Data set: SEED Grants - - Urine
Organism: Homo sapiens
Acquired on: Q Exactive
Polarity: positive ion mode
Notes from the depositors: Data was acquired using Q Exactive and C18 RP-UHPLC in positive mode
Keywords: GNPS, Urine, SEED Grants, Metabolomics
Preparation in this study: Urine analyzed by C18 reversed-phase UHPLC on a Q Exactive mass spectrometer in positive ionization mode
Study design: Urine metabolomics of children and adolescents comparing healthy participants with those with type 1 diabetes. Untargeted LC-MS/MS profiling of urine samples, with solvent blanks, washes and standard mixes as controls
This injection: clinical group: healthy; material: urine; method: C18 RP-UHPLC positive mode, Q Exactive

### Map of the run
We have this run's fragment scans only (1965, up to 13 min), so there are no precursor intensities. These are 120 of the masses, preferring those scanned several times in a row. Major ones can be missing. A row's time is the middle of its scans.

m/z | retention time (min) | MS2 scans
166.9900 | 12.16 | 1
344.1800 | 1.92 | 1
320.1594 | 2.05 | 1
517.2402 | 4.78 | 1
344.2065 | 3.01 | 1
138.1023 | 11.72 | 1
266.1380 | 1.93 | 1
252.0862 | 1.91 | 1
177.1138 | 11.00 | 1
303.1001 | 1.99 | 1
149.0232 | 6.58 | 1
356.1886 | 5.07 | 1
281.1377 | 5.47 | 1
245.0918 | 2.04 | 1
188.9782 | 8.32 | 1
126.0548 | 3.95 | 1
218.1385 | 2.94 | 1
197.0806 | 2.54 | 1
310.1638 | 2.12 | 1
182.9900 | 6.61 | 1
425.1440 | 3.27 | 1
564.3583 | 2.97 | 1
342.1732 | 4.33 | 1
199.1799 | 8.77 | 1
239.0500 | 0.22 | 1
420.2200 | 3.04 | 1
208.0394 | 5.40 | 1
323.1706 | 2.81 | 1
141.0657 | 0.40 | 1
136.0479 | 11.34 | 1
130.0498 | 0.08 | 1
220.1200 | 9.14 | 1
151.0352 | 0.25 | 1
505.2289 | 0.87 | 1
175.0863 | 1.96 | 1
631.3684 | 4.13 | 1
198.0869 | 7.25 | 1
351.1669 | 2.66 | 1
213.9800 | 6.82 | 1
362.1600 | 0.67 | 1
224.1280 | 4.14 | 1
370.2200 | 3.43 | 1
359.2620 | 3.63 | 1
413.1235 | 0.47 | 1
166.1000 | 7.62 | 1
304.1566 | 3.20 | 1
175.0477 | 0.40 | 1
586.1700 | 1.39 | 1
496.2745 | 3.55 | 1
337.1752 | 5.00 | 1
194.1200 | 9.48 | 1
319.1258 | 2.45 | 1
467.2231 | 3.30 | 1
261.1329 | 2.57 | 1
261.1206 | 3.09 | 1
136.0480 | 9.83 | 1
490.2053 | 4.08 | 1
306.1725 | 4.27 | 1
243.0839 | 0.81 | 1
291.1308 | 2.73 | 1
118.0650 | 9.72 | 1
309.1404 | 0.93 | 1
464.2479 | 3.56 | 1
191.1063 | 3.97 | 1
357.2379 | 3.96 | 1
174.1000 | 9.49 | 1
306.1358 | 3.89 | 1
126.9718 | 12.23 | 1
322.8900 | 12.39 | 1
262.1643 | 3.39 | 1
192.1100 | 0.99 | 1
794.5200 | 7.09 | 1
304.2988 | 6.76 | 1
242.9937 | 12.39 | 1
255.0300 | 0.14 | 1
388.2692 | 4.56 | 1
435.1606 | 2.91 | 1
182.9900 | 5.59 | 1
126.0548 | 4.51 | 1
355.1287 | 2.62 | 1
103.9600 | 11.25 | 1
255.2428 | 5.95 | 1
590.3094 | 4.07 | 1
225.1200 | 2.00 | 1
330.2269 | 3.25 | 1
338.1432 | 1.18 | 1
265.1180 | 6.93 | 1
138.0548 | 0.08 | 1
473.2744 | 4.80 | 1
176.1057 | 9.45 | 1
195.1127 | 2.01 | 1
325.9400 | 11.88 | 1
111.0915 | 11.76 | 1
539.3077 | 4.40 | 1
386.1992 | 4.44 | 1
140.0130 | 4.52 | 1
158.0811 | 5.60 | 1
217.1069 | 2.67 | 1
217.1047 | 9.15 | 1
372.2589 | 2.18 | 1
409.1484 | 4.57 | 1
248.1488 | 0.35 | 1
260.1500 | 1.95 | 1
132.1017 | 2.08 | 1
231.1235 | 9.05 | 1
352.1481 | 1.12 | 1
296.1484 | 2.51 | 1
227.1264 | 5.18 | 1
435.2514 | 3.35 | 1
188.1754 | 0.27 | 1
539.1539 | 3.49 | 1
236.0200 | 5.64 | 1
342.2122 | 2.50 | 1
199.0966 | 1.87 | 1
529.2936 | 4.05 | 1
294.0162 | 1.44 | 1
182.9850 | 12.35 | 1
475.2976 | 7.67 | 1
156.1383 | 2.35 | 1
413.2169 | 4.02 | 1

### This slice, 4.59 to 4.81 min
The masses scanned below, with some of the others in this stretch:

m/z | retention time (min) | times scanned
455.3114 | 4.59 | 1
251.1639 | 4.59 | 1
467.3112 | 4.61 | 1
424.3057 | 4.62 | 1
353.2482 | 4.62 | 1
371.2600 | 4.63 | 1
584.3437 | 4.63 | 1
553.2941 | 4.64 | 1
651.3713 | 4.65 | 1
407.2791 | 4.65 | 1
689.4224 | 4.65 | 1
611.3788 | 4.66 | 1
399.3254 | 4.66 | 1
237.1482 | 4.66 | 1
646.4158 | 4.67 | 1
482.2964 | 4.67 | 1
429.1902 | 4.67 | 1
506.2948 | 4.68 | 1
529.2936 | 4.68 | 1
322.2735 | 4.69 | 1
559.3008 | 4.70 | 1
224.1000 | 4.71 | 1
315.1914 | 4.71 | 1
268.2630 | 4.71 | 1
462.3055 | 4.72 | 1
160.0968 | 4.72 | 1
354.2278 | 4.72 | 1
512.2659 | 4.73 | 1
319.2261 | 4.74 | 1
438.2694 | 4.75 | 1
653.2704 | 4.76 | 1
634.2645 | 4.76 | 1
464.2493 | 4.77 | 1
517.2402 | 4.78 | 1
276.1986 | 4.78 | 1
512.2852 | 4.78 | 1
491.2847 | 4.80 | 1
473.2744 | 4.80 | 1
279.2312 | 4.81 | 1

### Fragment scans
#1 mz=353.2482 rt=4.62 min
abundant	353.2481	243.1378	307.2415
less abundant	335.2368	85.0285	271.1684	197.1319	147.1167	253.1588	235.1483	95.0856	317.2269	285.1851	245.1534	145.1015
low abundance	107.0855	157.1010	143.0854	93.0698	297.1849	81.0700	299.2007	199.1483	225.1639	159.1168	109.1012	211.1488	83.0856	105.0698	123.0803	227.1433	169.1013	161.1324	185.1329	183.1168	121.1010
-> The ion is C24H33O2+. Class: Steroids and steroid derivatives.
Peaks: m/z 81.0700 C6H9+ | m/z 83.0856 C6H11+ | m/z 85.0285 C4H5O2+ | m/z 93.0698 C7H9+ | m/z 95.0856 C7H11+ | m/z 105.0698 C8H9+ | m/z 107.0855 C8H11+ | m/z 109.1012 C8H13+ | m/z 121.1010 C9H13+ | m/z 123.0803 C8H11O+ | m/z 143.0854 C11H11+ | m/z 145.1015 C11H13+ | m/z 147.1167 C11H15+ | m/z 157.1010 C12H13+ | m/z 159.1168 C12H15+ | m/z 161.1324 C12H17+ | m/z 169.1013 C13H13+ | m/z 183.1168 C14H15+ | m/z 185.1329 C14H17+ | m/z 197.1319 C15H17+ | m/z 199.1483 C15H19+ | m/z 211.1488 C16H19+ | m/z 225.1639 C17H21+ | m/z 227.1433 C16H19O+ | m/z 235.1483 C18H19+ | m/z 243.1378 C16H19O2+ | m/z 245.1534 C16H21O2+ | m/z 253.1588 C18H21O+ | m/z 271.1684 C18H23O2+ (C6H10 lost) | m/z 285.1851 C19H25O2+ (C5H8 lost) | m/z 297.1849 C20H25O2+ (C4H8 lost) | m/z 299.2007 C20H27O2+ (C4H6 lost) | m/z 307.2415 C23H31+ (CH2O2 lost) | m/z 317.2269 C24H29+ (2 H2O lost) | m/z 335.2368 C24H31O+ (H2O lost) | m/z 353.2481 C24H33O2+ precursor

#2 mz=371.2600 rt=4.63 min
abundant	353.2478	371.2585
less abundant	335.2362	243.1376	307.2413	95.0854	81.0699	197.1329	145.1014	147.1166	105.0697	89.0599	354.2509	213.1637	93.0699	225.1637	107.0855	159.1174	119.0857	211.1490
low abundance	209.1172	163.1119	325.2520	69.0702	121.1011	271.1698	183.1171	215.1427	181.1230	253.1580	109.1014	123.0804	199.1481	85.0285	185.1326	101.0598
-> Likely formula C24H38O5 ([M+H-2H2O]+, ion C24H35O3+). Class: Steroids and steroid derivatives.
Peaks: m/z 69.0702 C5H9+ | m/z 81.0699 C6H9+ | m/z 85.0285 C4H5O2+ | m/z 93.0699 C7H9+ | m/z 95.0854 C7H11+ | m/z 101.0598 C5H9O2+ | m/z 105.0697 C8H9+ | m/z 107.0855 C8H11+ | m/z 109.1014 C8H13+ | m/z 119.0857 C9H11+ | m/z 121.1011 C9H13+ | m/z 123.0804 C8H11O+ | m/z 145.1014 C11H13+ | m/z 147.1166 C11H15+ | m/z 159.1174 C12H15+ | m/z 163.1119 C11H15O+ | m/z 181.1230 C11H17O2+ | m/z 183.1171 C14H15+ | m/z 185.1326 C14H17+ | m/z 197.1329 C15H17+ | m/z 199.1481 C15H19+ | m/z 209.1172 C12H17O3+ | m/z 213.1637 C16H21+ | m/z 215.1427 C15H19O+ | m/z 225.1637 C17H21+ | m/z 243.1376 C16H19O2+ | m/z 253.1580 C18H21O+ | m/z 271.1698 C18H23O2+ | m/z 307.2413 C23H31+ (CH2O2 + H2O lost) | m/z 325.2520 C23H33O+ (CH2O2 lost) | m/z 335.2362 C24H31O+ (2 H2O lost) | m/z 353.2478 C24H33O2+ (H2O lost) | m/z 371.2585 C24H35O3+ precursor
Candidates for C24H38O5 [M+H-2H2O]+, with the chance of each: CC(CCC(=O)O)C1CCC2C3C(=CC(O)C12C)C1(C)CCC(O)CC1CC3O 12% | CC(CCC(=O)O)C1CCC2C3C(=O)C(O)C4CC(O)CCC4(C)C3CCC12C 10% | CC(CCC(=O)O)C1CCC2C3C(O)C=C4CC(O)CCC4(C)C3C(O)CC12C 3% | other 75%

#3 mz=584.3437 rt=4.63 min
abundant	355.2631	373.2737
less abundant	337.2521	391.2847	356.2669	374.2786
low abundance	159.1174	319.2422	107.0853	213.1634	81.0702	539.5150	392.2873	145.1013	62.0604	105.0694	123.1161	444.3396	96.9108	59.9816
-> Likely formula C30H46O10 ([M+NH4]+, ion C30H50NO10+).
Peaks: m/z 81.0702 C6H9+ | m/z 105.0694 C8H9+ | m/z 107.0853 C8H11+ | m/z 145.1013 C11H13+ | m/z 159.1174 C12H15+ | m/z 213.1634 C16H21+ | m/z 319.2422 C24H31+ | m/z 355.2631 C24H35O2+ | m/z 373.2737 C24H37O3+ | m/z 391.2847 C24H39O4+

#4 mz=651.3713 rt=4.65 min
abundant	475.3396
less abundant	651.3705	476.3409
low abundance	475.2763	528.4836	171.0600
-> Tentative composition C33H56NaO11+. Class: Steroids and steroid derivatives.
Peaks: m/z 475.3396 C27H48NaO5+ | m/z 651.3705 C33H56NaO11+ precursor

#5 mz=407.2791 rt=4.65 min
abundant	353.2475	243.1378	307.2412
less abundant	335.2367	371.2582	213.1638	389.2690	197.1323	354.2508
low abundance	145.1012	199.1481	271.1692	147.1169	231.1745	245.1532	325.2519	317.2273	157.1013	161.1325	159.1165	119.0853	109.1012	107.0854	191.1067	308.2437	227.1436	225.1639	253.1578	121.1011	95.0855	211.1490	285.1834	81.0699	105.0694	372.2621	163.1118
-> Putatively 3-alpha-7-beta-12-keto (C24H38O5, [M+H]+): CC(CCC(=O)O)C1CCC2C3C(O)CC4CC(O)CCC4(C)C3CC(=O)C12C. Belongs to Lipids and lipid-like molecules > Steroids and steroid derivatives.
Peaks: m/z 81.0699 C6H9+ | m/z 95.0855 C7H11+ | m/z 105.0694 C8H9+ | m/z 107.0854 C8H11+ | m/z 109.1012 C8H13+ | m/z 119.0853 C9H11+ | m/z 121.1011 C9H13+ | m/z 145.1012 C11H13+ | m/z 147.1169 C11H15+ | m/z 157.1013 C12H13+ | m/z 159.1165 C12H15+ | m/z 161.1325 C12H17+ | m/z 163.1118 C11H15O+ | m/z 191.1067 C12H15O2+ | m/z 197.1323 C15H17+ | m/z 199.1481 C15H19+ | m/z 213.1638 C16H21+ | m/z 231.1745 C16H23O+ | m/z 245.1532 C16H21O2+ | m/z 307.2412 C23H31+ | m/z 317.2273 C24H29+ | m/z 325.2519 C23H33O+ | m/z 335.2367 C24H31O+ | m/z 353.2475 C24H33O2+ (3 H2O lost) | m/z 371.2582 C24H35O3+ (2 H2O lost) | m/z 389.2690 C24H37O4+ (H2O lost)

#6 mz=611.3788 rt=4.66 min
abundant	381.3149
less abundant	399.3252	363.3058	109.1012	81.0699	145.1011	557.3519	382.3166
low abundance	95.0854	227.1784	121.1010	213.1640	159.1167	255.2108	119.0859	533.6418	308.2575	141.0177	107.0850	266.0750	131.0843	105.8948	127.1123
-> The ion is C33H55O10+. Class: Steroids and steroid derivatives.
Peaks: m/z 81.0699 C6H9+ | m/z 95.0854 C7H11+ | m/z 107.0850 C8H11+ | m/z 109.1012 C8H13+ | m/z 119.0859 C9H11+ | m/z 121.1010 C9H13+ | m/z 127.1123 C8H15O+ | m/z 141.0177 C6H5O4+ | m/z 145.1011 C11H13+ | m/z 159.1167 C12H15+ | m/z 213.1640 C16H21+ | m/z 227.1784 C17H23+ | m/z 255.2108 C19H27+ | m/z 381.3149 C27H41O+ | m/z 399.3252 C27H43O2+

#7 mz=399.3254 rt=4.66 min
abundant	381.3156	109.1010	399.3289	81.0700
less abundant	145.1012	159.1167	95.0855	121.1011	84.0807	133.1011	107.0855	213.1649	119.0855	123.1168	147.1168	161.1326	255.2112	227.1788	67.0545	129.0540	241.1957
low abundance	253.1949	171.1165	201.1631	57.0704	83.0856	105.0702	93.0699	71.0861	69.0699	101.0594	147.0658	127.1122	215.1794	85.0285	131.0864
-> Level 4: C27H43O2+.
Peaks: m/z 57.0704 C4H9+ | m/z 67.0545 C5H7+ | m/z 69.0699 C5H9+ | m/z 71.0861 C5H11+ | m/z 81.0700 C6H9+ | m/z 83.0856 C6H11+ | m/z 85.0285 C4H5O2+ | m/z 93.0699 C7H9+ | m/z 95.0855 C7H11+ | m/z 101.0594 C5H9O2+ | m/z 105.0702 C8H9+ | m/z 107.0855 C8H11+ | m/z 109.1010 C8H13+ | m/z 119.0855 C9H11+ | m/z 121.1011 C9H13+ | m/z 123.1168 C9H15+ | m/z 127.1122 C8H15O+ | m/z 131.0864 C10H11+ | m/z 133.1011 C10H13+ | m/z 145.1012 C11H13+ | m/z 147.1168 C11H15+ | m/z 159.1167 C12H15+ | m/z 161.1326 C12H17+ | m/z 171.1165 C13H15+ | m/z 201.1631 C15H21+ | m/z 215.1794 C16H23+ | m/z 227.1788 C17H23+ | m/z 241.1957 C18H25+ | m/z 253.1949 C19H25+ | m/z 255.2112 C19H27+ | m/z 381.3156 C27H41O+ (H2O lost) | m/z 399.3289 C27H43O2+ precursor

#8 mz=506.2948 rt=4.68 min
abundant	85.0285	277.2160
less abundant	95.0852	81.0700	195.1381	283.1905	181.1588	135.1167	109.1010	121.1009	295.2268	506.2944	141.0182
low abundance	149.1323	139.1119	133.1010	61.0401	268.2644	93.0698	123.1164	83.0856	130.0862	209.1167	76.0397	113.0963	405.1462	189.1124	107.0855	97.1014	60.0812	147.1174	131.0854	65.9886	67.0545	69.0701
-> Likely formula C24H40O10 ([M+NH4]+, ion C24H44NO10+). This scan alone may not settle the call.
Peaks: m/z 67.0545 C5H7+ | m/z 69.0701 C5H9+ | m/z 81.0700 C6H9+ | m/z 83.0856 C6H11+ | m/z 85.0285 C4H5O2+ | m/z 93.0698 C7H9+ | m/z 95.0852 C7H11+ | m/z 97.1014 C7H13+ | m/z 107.0855 C8H11+ | m/z 109.1010 C8H13+ | m/z 113.0963 C7H13O+ | m/z 121.1009 C9H13+ | m/z 123.1164 C9H15+ | m/z 131.0854 C10H11+ | m/z 133.1010 C10H13+ | m/z 135.1167 C10H15+ | m/z 139.1119 C9H15O+ | m/z 141.0182 C6H5O4+ | m/z 147.1174 C11H15+ | m/z 149.1323 C11H17+ | m/z 181.1588 C12H21O+ | m/z 189.1124 C9H17O4+ | m/z 195.1381 C12H19O2+ | m/z 209.1167 C12H17O3+ | m/z 268.2644 C17H34NO+ | m/z 277.2160 C18H29O2+ | m/z 283.1905 C16H27O4+ | m/z 295.2268 C18H31O3+ | m/z 506.2944 C24H44NO10+ precursor

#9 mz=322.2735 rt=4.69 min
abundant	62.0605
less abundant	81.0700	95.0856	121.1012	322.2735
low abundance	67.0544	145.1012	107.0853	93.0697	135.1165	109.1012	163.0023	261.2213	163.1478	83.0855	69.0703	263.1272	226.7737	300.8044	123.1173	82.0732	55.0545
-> A weak lead: NAE 18:3, C20H35NO2, [M+H]+.
Peaks: m/z 62.0605 C2H8NO+ | m/z 67.0544 C5H7+ | m/z 81.0700 C6H9+ | m/z 93.0697 C7H9+ | m/z 95.0856 C7H11+ | m/z 107.0853 C8H11+ | m/z 109.1012 C8H13+ | m/z 121.1012 C9H13+ | m/z 135.1165 C10H15+ | m/z 145.1012 C11H13+ | m/z 261.2213 C18H29O+ (C2H7NO lost) | m/z 322.2735 C20H36NO2+ precursor

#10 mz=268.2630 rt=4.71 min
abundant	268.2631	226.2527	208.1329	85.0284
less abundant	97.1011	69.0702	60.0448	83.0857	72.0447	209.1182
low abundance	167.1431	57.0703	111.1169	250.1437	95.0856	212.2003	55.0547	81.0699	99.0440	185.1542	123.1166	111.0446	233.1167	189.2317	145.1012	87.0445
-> Tentative composition C17H34NO+.
Peaks: m/z 55.0547 C4H7+ | m/z 57.0703 C4H9+ | m/z 60.0448 C2H6NO+ | m/z 69.0702 C5H9+ | m/z 72.0447 C3H6NO+ | m/z 81.0699 C6H9+ | m/z 83.0857 C6H11+ | m/z 95.0856 C7H11+ | m/z 97.1011 C7H13+ | m/z 111.1169 C8H15+ | m/z 123.1166 C9H15+ | m/z 167.1431 C11H19O+ | m/z 212.2003 C13H26NO+ (C4H8 lost) | m/z 226.2527 C15H32N+ (C2H2O lost) | m/z 268.2631 C17H34NO+ precursor

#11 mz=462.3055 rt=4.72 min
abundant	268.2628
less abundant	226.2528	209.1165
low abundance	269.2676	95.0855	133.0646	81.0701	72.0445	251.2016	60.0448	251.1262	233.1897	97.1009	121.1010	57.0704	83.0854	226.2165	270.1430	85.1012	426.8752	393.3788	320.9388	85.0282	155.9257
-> Formula candidates: C23H44NO8+, score 0.71. Assuming C23H44NO8+: fragments: 268.2628 C17H34NO+, 226.2528 C15H32N+, 209.1165 C12H17O3+, 133.0646 C9H9O+, 95.0855 C7H11+, 81.0701 C6H9+. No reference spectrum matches.

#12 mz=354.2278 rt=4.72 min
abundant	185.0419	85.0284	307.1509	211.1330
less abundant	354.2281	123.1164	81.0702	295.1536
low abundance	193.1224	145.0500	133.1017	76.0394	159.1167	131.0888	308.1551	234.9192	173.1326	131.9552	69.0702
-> Tentative composition C19H32NO5+.
Peaks: m/z 76.0394 C2H6NO2+ | m/z 81.0702 C6H9+ | m/z 85.0284 C4H5O2+ | m/z 123.1164 C9H15+ | m/z 133.1017 C10H13+ | m/z 145.0500 C6H9O4+ | m/z 159.1167 C12H15+ | m/z 193.1224 C12H17O2+ | m/z 211.1330 C12H19O3+ | m/z 295.1536 C16H23O5+ (C3H9N lost) | m/z 354.2281 C19H32NO5+ precursor

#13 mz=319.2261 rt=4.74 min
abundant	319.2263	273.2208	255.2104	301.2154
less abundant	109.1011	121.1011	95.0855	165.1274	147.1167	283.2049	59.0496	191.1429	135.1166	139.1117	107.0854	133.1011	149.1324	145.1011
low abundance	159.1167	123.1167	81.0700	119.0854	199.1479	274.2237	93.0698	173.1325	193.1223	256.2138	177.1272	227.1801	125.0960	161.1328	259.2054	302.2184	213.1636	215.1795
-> The ion is C20H31O3+. Class: Prenol lipids.
Peaks: m/z 59.0496 C3H7O+ | m/z 81.0700 C6H9+ | m/z 93.0698 C7H9+ | m/z 95.0855 C7H11+ | m/z 107.0854 C8H11+ | m/z 109.1011 C8H13+ | m/z 119.0854 C9H11+ | m/z 121.1011 C9H13+ | m/z 123.1167 C9H15+ | m/z 125.0960 C8H13O+ | m/z 133.1011 C10H13+ | m/z 135.1166 C10H15+ | m/z 139.1117 C9H15O+ | m/z 145.1011 C11H13+ | m/z 147.1167 C11H15+ | m/z 149.1324 C11H17+ | m/z 159.1167 C12H15+ | m/z 161.1328 C12H17+ | m/z 165.1274 C11H17O+ | m/z 173.1325 C13H17+ | m/z 177.1272 C12H17O+ | m/z 191.1429 C13H19O+ | m/z 193.1223 C12H17O2+ | m/z 199.1479 C15H19+ | m/z 213.1636 C16H21+ | m/z 215.1795 C16H23+ | m/z 227.1801 C17H23+ (C3H8O3 lost) | m/z 255.2104 C19H27+ (CH2O2 + H2O lost) | m/z 259.2054 C18H27O+ (C2H4O2 lost) | m/z 273.2208 C19H29O+ (CH2O2 lost) | m/z 283.2049 C20H27O+ (2 H2O lost) | m/z 301.2154 C20H29O2+ (H2O lost) | m/z 319.2263 C20H31O3+ precursor

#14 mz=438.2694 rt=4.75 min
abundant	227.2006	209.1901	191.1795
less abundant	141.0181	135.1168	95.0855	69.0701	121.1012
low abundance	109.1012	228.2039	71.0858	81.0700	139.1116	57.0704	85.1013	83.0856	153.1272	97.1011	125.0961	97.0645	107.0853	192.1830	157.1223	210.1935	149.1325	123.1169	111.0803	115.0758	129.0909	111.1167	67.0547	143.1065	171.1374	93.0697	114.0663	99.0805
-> Likely formula C20H36O9 ([M+NH4]+, ion C20H40NO9+). Class: Fatty Acyls.
Peaks: m/z 57.0704 C4H9+ | m/z 69.0701 C5H9+ | m/z 71.0858 C5H11+ | m/z 81.0700 C6H9+ | m/z 83.0856 C6H11+ | m/z 85.1013 C6H13+ | m/z 95.0855 C7H11+ | m/z 97.0645 C6H9O+ | m/z 97.1011 C7H13+ | m/z 107.0853 C8H11+ | m/z 109.1012 C8H13+ | m/z 111.0803 C7H11O+ | m/z 111.1167 C8H15+ | m/z 115.0758 C6H11O2+ | m/z 121.1012 C9H13+ | m/z 123.1169 C9H15+ | m/z 125.0961 C8H13O+ | m/z 129.0909 C7H13O2+ | m/z 135.1168 C10H15+ | m/z 139.1116 C9H15O+ | m/z 141.0181 C6H5O4+ | m/z 149.1325 C11H17+ | m/z 153.1272 C10H17O+ | m/z 157.1223 C9H17O2+ | m/z 191.1795 C14H23+ | m/z 209.1901 C14H25O+ | m/z 227.2006 C14H27O2+

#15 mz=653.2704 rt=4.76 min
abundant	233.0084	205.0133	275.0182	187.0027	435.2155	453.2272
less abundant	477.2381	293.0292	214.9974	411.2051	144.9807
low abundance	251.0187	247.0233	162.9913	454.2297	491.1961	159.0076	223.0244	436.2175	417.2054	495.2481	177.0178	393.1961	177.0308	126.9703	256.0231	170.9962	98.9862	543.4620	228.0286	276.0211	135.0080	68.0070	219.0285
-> Losses from the precursor: C6H8O6 to 477.2381. Formula candidates: C34H41N2O11+, score 0.09. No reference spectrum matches.

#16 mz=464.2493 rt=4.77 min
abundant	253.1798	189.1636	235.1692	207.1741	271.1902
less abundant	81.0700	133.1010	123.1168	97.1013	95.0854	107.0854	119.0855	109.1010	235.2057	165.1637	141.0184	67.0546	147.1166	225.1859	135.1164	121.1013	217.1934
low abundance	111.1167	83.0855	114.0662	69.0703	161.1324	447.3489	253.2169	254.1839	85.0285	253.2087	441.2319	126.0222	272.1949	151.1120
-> Likely formula C21H34O10 ([M+NH4]+, ion C21H38NO10+).
Peaks: m/z 67.0546 C5H7+ | m/z 69.0703 C5H9+ | m/z 81.0700 C6H9+ | m/z 83.0855 C6H11+ | m/z 85.0285 C4H5O2+ | m/z 95.0854 C7H11+ | m/z 97.1013 C7H13+ | m/z 107.0854 C8H11+ | m/z 109.1010 C8H13+ | m/z 111.1167 C8H15+ | m/z 119.0855 C9H11+ | m/z 121.1013 C9H13+ | m/z 123.1168 C9H15+ | m/z 133.1010 C10H13+ | m/z 135.1164 C10H15+ | m/z 141.0184 C6H5O4+ | m/z 147.1166 C11H15+ | m/z 151.1120 C10H15O+ | m/z 161.1324 C12H17+ | m/z 165.1637 C12H21+ | m/z 189.1636 C14H21+ | m/z 207.1741 C14H23O+ | m/z 235.1692 C15H23O2+ | m/z 235.2057 C16H27O+ | m/z 253.1798 C15H25O3+ | m/z 253.2169 C16H29O2+ | m/z 271.1902 C15H27O4+

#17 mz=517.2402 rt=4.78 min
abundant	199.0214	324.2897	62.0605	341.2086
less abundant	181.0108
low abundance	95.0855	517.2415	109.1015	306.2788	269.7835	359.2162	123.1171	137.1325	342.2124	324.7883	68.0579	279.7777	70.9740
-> Likely formula C26H38O9 ([M+Na]+, ion C26H38NaO9+).
Peaks: m/z 95.0855 C7H11+ | m/z 109.1015 C8H13+ | m/z 181.0108 C6H6NaO5+ | m/z 199.0214 C6H8NaO6+ | m/z 341.2086 C20H30NaO3+ | m/z 517.2415 C26H38NaO9+ precursor

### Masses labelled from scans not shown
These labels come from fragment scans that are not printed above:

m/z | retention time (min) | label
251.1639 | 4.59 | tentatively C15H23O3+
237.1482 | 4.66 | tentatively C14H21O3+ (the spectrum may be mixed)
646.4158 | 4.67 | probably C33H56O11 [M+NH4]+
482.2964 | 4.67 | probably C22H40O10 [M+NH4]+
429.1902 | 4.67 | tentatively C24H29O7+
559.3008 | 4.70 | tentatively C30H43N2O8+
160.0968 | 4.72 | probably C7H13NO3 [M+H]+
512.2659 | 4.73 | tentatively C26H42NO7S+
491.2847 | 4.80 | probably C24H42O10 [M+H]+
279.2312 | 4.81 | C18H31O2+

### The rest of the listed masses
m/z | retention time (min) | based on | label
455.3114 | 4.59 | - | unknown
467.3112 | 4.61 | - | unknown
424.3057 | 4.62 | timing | probably [M+NH4]+ of the molecule that gives 407.2791 (putatively 3-alpha-7-beta-12-keto)
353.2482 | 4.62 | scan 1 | C24H33O2+
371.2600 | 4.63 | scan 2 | probably C24H38O5 [M+H-2H2O]+
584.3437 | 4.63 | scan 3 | probably C30H46O10 [M+NH4]+
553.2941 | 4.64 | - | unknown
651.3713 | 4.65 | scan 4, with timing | probably [M+Na]+ of the molecule that gives 646.4158 (C33H56O11)
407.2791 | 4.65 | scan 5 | putatively 3-alpha-7-beta-12-keto, C24H38O5 [M+H]+
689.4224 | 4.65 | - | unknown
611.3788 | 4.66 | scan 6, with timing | probably [M+H-H2O]+ of the molecule that gives 646.4158 (C33H56O11)
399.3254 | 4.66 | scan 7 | C27H43O2+
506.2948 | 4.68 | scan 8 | probably C24H40O10 [M+NH4]+
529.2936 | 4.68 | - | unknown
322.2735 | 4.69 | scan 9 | tentatively NAE 18:3, C20H35NO2 [M+H]+
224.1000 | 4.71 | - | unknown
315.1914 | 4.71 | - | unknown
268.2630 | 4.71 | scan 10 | tentatively C17H34NO+
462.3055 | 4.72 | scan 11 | unknown
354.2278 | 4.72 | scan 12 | tentatively C19H32NO5+
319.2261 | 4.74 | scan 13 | C20H31O3+
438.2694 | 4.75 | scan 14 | probably C20H36O9 [M+NH4]+
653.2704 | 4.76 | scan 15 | unknown
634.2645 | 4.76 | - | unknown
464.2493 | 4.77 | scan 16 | probably C21H34O10 [M+NH4]+
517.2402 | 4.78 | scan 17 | probably C26H38O9 [M+Na]+
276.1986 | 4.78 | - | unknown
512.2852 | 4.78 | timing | probably [M+NH4]+ of the molecule that gives 517.2402 (C26H38O9)
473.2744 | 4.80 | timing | probably [M+H-H2O]+ of the molecule that gives 491.2847 (C24H42O10)

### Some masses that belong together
- At 4.65 min, 2 masses probably come from one molecule, putatively 3-alpha-7-beta-12-keto (C24H38O5): 407.2791 [M+H]+ and 424.3057 [M+NH4]+.
- At 4.67 min, 3 masses probably come from one molecule, C33H56O11: 646.4158 [M+NH4]+, 651.3713 [M+Na]+ and 611.3788 [M+H-H2O]+.
- At 4.78 min, 2 masses probably come from one molecule, C26H38O9: 517.2402 [M+Na]+ and 512.2852 [M+NH4]+.
- At 4.80 min, 2 masses probably come from one molecule, C24H42O10: 491.2847 [M+H]+ and 473.2744 [M+H-H2O]+.